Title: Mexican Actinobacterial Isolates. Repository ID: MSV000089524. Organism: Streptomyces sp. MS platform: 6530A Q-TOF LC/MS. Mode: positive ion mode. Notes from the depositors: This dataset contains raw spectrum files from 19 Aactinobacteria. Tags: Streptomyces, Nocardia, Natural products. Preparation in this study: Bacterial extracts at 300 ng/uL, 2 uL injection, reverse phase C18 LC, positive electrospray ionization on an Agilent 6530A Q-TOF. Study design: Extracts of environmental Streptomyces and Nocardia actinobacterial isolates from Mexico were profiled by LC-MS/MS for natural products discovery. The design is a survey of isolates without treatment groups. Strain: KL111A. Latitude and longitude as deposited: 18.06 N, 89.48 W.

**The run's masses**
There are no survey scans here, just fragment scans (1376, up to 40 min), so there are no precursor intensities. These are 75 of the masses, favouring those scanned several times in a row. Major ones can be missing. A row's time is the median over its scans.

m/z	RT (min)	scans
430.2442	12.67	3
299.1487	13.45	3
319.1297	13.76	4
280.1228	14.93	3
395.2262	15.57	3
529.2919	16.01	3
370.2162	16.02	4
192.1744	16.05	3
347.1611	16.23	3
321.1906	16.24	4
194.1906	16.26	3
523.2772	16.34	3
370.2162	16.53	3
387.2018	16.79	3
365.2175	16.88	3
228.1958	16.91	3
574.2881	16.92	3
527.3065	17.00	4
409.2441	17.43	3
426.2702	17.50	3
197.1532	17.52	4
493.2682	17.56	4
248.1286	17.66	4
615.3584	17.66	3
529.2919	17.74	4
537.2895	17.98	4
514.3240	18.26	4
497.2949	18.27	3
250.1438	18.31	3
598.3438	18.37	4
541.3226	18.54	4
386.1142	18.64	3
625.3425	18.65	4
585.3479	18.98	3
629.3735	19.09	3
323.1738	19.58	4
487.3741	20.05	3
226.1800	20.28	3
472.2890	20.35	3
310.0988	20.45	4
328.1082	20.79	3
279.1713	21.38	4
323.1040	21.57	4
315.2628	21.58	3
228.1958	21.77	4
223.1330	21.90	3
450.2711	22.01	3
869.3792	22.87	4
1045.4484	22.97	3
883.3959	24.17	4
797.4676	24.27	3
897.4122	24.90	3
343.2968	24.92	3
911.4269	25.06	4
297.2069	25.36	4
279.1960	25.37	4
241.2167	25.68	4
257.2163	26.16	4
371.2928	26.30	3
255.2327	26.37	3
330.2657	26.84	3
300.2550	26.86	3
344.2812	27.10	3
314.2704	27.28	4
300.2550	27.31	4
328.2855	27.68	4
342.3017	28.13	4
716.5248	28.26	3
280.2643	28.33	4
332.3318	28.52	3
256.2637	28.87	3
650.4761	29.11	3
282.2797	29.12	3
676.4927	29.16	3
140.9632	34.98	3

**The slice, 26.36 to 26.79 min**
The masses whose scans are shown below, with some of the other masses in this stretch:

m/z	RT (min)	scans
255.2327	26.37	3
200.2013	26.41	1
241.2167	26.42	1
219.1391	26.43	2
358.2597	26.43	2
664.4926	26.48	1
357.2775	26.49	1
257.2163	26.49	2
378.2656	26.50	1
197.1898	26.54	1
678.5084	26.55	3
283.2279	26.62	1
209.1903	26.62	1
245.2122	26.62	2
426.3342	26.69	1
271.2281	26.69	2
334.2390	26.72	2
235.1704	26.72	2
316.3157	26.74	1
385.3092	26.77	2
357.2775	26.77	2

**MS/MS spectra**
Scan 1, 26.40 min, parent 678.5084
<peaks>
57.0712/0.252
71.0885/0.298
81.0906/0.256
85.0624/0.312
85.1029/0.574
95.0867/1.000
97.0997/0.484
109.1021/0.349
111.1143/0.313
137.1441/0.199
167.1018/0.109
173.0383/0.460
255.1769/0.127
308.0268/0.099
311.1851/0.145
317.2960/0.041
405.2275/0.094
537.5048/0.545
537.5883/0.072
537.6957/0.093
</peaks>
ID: Tentative composition C36H73NO8P+. (p = 0.51).
Assigned peaks: 57.0712 C4H9+; 95.0867 C7H11+; 97.0997 C7H13+; 109.1021 C8H13+; 311.1851 C17H27O5+

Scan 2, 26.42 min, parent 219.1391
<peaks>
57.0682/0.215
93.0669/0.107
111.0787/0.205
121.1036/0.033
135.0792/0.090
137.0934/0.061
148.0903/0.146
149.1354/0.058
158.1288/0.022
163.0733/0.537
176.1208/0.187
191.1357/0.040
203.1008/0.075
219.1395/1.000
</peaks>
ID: Tentative composition C14H19O2+. (p = 0.61).
Assigned peaks: 57.0682 C4H9+; 111.0787 C7H11O+; 135.0792 C9H11O+; 163.0733 C10H11O2+; 219.1395 C14H19O2+ (precursor)

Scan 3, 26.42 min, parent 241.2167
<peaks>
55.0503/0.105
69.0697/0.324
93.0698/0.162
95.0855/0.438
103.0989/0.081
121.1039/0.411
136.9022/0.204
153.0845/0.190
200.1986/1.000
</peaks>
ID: Composition C15H29O2+; not identified further. Some main peaks are unassigned, so the spectrum may be mixed.

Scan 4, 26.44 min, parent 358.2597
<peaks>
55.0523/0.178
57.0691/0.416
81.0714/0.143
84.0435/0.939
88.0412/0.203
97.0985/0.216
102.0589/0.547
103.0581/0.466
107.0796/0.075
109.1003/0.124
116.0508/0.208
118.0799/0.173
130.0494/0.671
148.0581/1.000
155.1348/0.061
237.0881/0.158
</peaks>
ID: [M+H]+ of C19H35NO5; probably 2-(tetradecanoylamino)pentanedioic acid, CCCCCCCCCCCCCC(=O)NC(CCC(=O)O)C(=O)O or a near isomer. (p = 0.80).
Assigned peaks: 55.0523 C4H7+; 57.0691 C4H9+; 81.0714 C6H9+; 84.0435 C4H6NO+; 109.1003 C8H13+; 116.0508 C8H6N+; 130.0494 C5H8NO3+; 148.0581 C5H10NO4+

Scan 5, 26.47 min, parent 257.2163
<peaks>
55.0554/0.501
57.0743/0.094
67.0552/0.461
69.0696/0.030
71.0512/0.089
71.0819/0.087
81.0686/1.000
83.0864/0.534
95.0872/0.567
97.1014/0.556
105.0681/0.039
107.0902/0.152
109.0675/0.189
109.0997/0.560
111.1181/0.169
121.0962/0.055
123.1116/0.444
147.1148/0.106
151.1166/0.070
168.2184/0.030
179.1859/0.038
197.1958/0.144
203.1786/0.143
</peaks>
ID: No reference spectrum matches. Formula: undetermined. Precursor loses C2H4O2 to 197.1958. Low-mass fragments fit 55.0554 C4H7+.

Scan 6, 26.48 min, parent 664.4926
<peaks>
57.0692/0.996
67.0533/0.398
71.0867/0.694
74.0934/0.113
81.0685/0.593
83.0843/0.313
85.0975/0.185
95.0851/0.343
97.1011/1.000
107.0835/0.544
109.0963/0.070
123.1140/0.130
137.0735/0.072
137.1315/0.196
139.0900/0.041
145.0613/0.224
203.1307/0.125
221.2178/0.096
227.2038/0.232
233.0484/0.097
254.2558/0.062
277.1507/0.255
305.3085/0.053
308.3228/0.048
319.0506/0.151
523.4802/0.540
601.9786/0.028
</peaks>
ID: Tentative composition C35H71NO8P+. (p = 0.58).
Assigned peaks: 57.0692 C4H9+; 67.0533 C5H7+; 71.0867 C5H11+; 81.0685 C6H9+; 83.0843 C6H11+; 95.0851 C7H11+; 97.1011 C7H13+; 107.0835 C8H11+; 137.1315 C10H17+

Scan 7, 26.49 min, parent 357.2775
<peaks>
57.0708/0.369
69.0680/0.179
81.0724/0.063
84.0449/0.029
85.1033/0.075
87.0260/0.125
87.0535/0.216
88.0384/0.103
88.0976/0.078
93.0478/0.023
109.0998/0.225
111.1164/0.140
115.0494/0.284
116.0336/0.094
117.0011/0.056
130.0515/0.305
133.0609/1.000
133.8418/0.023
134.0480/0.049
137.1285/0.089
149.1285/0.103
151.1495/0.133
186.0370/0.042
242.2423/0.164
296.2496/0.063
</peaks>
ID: Ion C19H37N2O4+, likely [M+H]+ of C19H36N2O4; structure open. (p = 0.81). Class: Carboxylic acids and derivatives.
Assigned peaks: 57.0708 C4H9+; 69.0680 C5H9+; 87.0535 C3H7N2O+; 88.0384 C3H6NO2+; 109.0998 C8H13+; 111.1164 C8H15+; 115.0494 C4H7N2O2+; 116.0336 C4H6NO3+; 133.0609 C4H9N2O3+; 149.1285 C6H17N2O2+; 151.1495 C11H19+

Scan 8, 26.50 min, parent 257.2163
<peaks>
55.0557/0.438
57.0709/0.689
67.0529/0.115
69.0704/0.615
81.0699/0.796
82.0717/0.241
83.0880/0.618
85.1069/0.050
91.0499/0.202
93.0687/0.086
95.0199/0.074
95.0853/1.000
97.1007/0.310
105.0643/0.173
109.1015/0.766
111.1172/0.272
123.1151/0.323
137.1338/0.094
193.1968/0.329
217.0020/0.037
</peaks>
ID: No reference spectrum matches. Formula: undetermined. Low-mass fragments fit 57.0709 C4H9+, 55.0557 C4H7+.

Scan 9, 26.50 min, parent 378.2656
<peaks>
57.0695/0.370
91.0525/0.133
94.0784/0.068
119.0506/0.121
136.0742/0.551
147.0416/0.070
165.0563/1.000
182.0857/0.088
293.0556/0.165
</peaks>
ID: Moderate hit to Tyr-C13:0, CCCCCCCCCCCCC(=O)NC(Cc1ccc(O)cc1)C(=O)O; C22H35NO4 as [M+H]+. The formula is firmer than the structure. The spectrum does not place double bonds or branches.
Assigned peaks: 57.0695 C4H9+; 91.0525 C7H7+; 119.0506 C8H7O+; 136.0742 C8H10NO+

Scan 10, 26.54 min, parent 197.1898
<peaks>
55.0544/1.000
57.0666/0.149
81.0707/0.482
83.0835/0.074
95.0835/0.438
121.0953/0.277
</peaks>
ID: Composition C13H25O+; not identified further. (p = 0.93).
Structure candidates for C13H24O [M+H]+, most likely first: 2-Methyl-4-(1,1,2-trimethylpropyl)cyclohexanone, CC1CC(C(C)(C)C(C)C)CCC1=O: 14%; something else: 86%
Assigned peaks: 55.0544 C4H7+; 81.0707 C6H9+; 83.0835 C6H11+; 95.0835 C7H11+

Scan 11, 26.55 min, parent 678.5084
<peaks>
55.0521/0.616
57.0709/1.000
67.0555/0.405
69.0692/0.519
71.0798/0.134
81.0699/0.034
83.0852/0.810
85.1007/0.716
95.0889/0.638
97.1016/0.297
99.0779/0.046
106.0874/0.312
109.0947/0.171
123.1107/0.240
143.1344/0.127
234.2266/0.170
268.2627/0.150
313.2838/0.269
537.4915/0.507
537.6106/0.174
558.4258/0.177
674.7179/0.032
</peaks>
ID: Lipid: PE 31:0 (C36H72NO8P, [M+H]+).
Assigned peaks: 57.0709 C4H9+; 67.0555 C5H7+; 69.0692 C5H9+; 83.0852 C6H11+; 85.1007 C6H13+; 97.1016 C7H13+; 106.0874 C4H12NO2+; 268.2627 C17H34NO+; 537.4915 C34H65O4+; 558.4258 C31H61NO5P+

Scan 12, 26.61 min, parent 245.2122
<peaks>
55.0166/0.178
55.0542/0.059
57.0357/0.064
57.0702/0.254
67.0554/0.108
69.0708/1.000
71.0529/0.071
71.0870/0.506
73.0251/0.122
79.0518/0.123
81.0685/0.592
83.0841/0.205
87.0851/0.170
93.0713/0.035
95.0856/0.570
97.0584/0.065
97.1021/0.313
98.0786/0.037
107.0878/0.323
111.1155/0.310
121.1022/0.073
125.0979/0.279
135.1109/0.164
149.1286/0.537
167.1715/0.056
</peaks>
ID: Ion C14H29O3+, likely [M+H]+ of C14H28O3; structure open. (p = 0.75).
Structure candidates for C14H28O3 [M+H]+, most likely first: hydroxytetradecanoate, CCCCCCCCCCCC(O)CC(=O)O: 25%; 14-hydroxytetradecanoate, O=C(O)CCCCCCCCCCCCCO: 11%; 2-hydroxymyristate, CCCCCCCCCCCCC(O)C(=O)O: 6%; something else: 58%
Assigned peaks: 55.0166 C3H3O+; 55.0542 C4H7+; 57.0702 C4H9+; 67.0554 C5H7+; 69.0708 C5H9+; 71.0870 C5H11+; 81.0685 C6H9+; 83.0841 C6H11+; 95.0856 C7H11+; 97.1021 C7H13+; 111.1155 C8H15+; 121.1022 C9H13+

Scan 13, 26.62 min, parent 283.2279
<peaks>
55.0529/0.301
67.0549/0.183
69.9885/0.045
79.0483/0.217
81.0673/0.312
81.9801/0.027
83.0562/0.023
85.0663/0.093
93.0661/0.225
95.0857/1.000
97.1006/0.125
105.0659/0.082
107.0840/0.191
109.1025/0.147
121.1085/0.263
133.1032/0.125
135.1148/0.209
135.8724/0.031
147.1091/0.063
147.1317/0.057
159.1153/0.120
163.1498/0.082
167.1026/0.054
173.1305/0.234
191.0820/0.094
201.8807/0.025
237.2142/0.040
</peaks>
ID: Tentative composition C17H31O3+. (p = 0.80).
Assigned peaks: 55.0529 C4H7+; 67.0549 C5H7+; 85.0663 C5H9O+; 95.0857 C7H11+; 97.1006 C7H13+; 107.0840 C8H11+; 109.1025 C8H13+; 135.1148 C10H15+

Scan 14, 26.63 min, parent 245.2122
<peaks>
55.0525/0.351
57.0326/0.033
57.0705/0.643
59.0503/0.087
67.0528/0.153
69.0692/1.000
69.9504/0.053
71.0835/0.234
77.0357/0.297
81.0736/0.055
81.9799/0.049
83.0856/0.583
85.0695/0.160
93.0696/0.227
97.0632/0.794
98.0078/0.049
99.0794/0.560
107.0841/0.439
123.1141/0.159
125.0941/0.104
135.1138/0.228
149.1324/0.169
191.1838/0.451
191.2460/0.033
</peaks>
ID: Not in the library, but it fragments like 10-Hydroxydecanoic acid (O=C(O)CCCCCCCCCO) offset by +56.0626 = +C4H8. (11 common, 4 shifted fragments) Formula C14H28O3, [M+H]+. The scaffold is a hypothesis.
Assigned peaks: 55.0525 C4H7+; 57.0326 C3H5O+; 57.0705 C4H9+; 59.0503 C3H7O+; 67.0528 C5H7+; 69.0692 C5H9+; 83.0856 C6H11+; 93.0696 C7H9+; 97.0632 C6H9O+; 99.0794 C6H11O+; 107.0841 C8H11+; 149.1324 C11H17+

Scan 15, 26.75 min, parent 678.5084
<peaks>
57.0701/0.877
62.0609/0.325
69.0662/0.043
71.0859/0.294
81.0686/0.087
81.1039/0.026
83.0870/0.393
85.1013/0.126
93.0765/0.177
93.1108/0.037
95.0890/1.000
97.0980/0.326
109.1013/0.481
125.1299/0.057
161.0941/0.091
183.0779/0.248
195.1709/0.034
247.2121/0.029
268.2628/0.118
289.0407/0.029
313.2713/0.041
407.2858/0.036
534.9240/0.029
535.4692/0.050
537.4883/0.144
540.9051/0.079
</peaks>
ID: Composition C36H73NO8P+; not identified further. (p = 0.99).
Assigned peaks: 57.0701 C4H9+; 62.0609 C2H8NO+; 71.0859 C5H11+; 81.0686 C6H9+; 83.0870 C6H11+; 85.1013 C6H13+; 109.1013 C8H13+; 161.0941 C11H13O+; 268.2628 C17H34NO+; 313.2713 C19H37O3+; 535.4692 C34H63O4+; 537.4883 C34H65O4+

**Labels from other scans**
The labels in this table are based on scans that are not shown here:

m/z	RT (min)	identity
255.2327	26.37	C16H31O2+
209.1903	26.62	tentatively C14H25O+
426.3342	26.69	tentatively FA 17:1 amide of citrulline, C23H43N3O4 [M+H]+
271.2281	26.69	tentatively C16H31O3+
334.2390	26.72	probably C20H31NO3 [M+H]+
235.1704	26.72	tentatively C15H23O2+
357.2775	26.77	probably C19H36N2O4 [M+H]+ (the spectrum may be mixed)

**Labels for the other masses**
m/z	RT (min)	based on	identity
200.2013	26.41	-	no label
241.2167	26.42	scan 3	probably C15H29O2+ (the spectrum may be mixed)
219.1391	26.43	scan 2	tentatively C14H19O2+
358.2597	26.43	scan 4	likely 2-(tetradecanoylamino)pentanedioic acid or an isomer, C19H35NO5 [M+H]+
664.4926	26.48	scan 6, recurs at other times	tentatively C35H71NO8P+ (perhaps background, or a peak's tail)
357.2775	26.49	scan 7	probably C19H36N2O4 [M+H]+
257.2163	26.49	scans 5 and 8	no label
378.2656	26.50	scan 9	tentatively Tyr-C13:0 or an isomer, C22H35NO4 [M+H]+
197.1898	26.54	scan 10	C13H25O+
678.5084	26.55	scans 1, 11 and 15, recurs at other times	PE 31:0, C36H72NO8P [M+H]+ (perhaps background, or a peak's tail)
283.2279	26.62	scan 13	tentatively C17H31O3+
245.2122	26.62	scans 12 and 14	probably C14H28O3 [M+H]+
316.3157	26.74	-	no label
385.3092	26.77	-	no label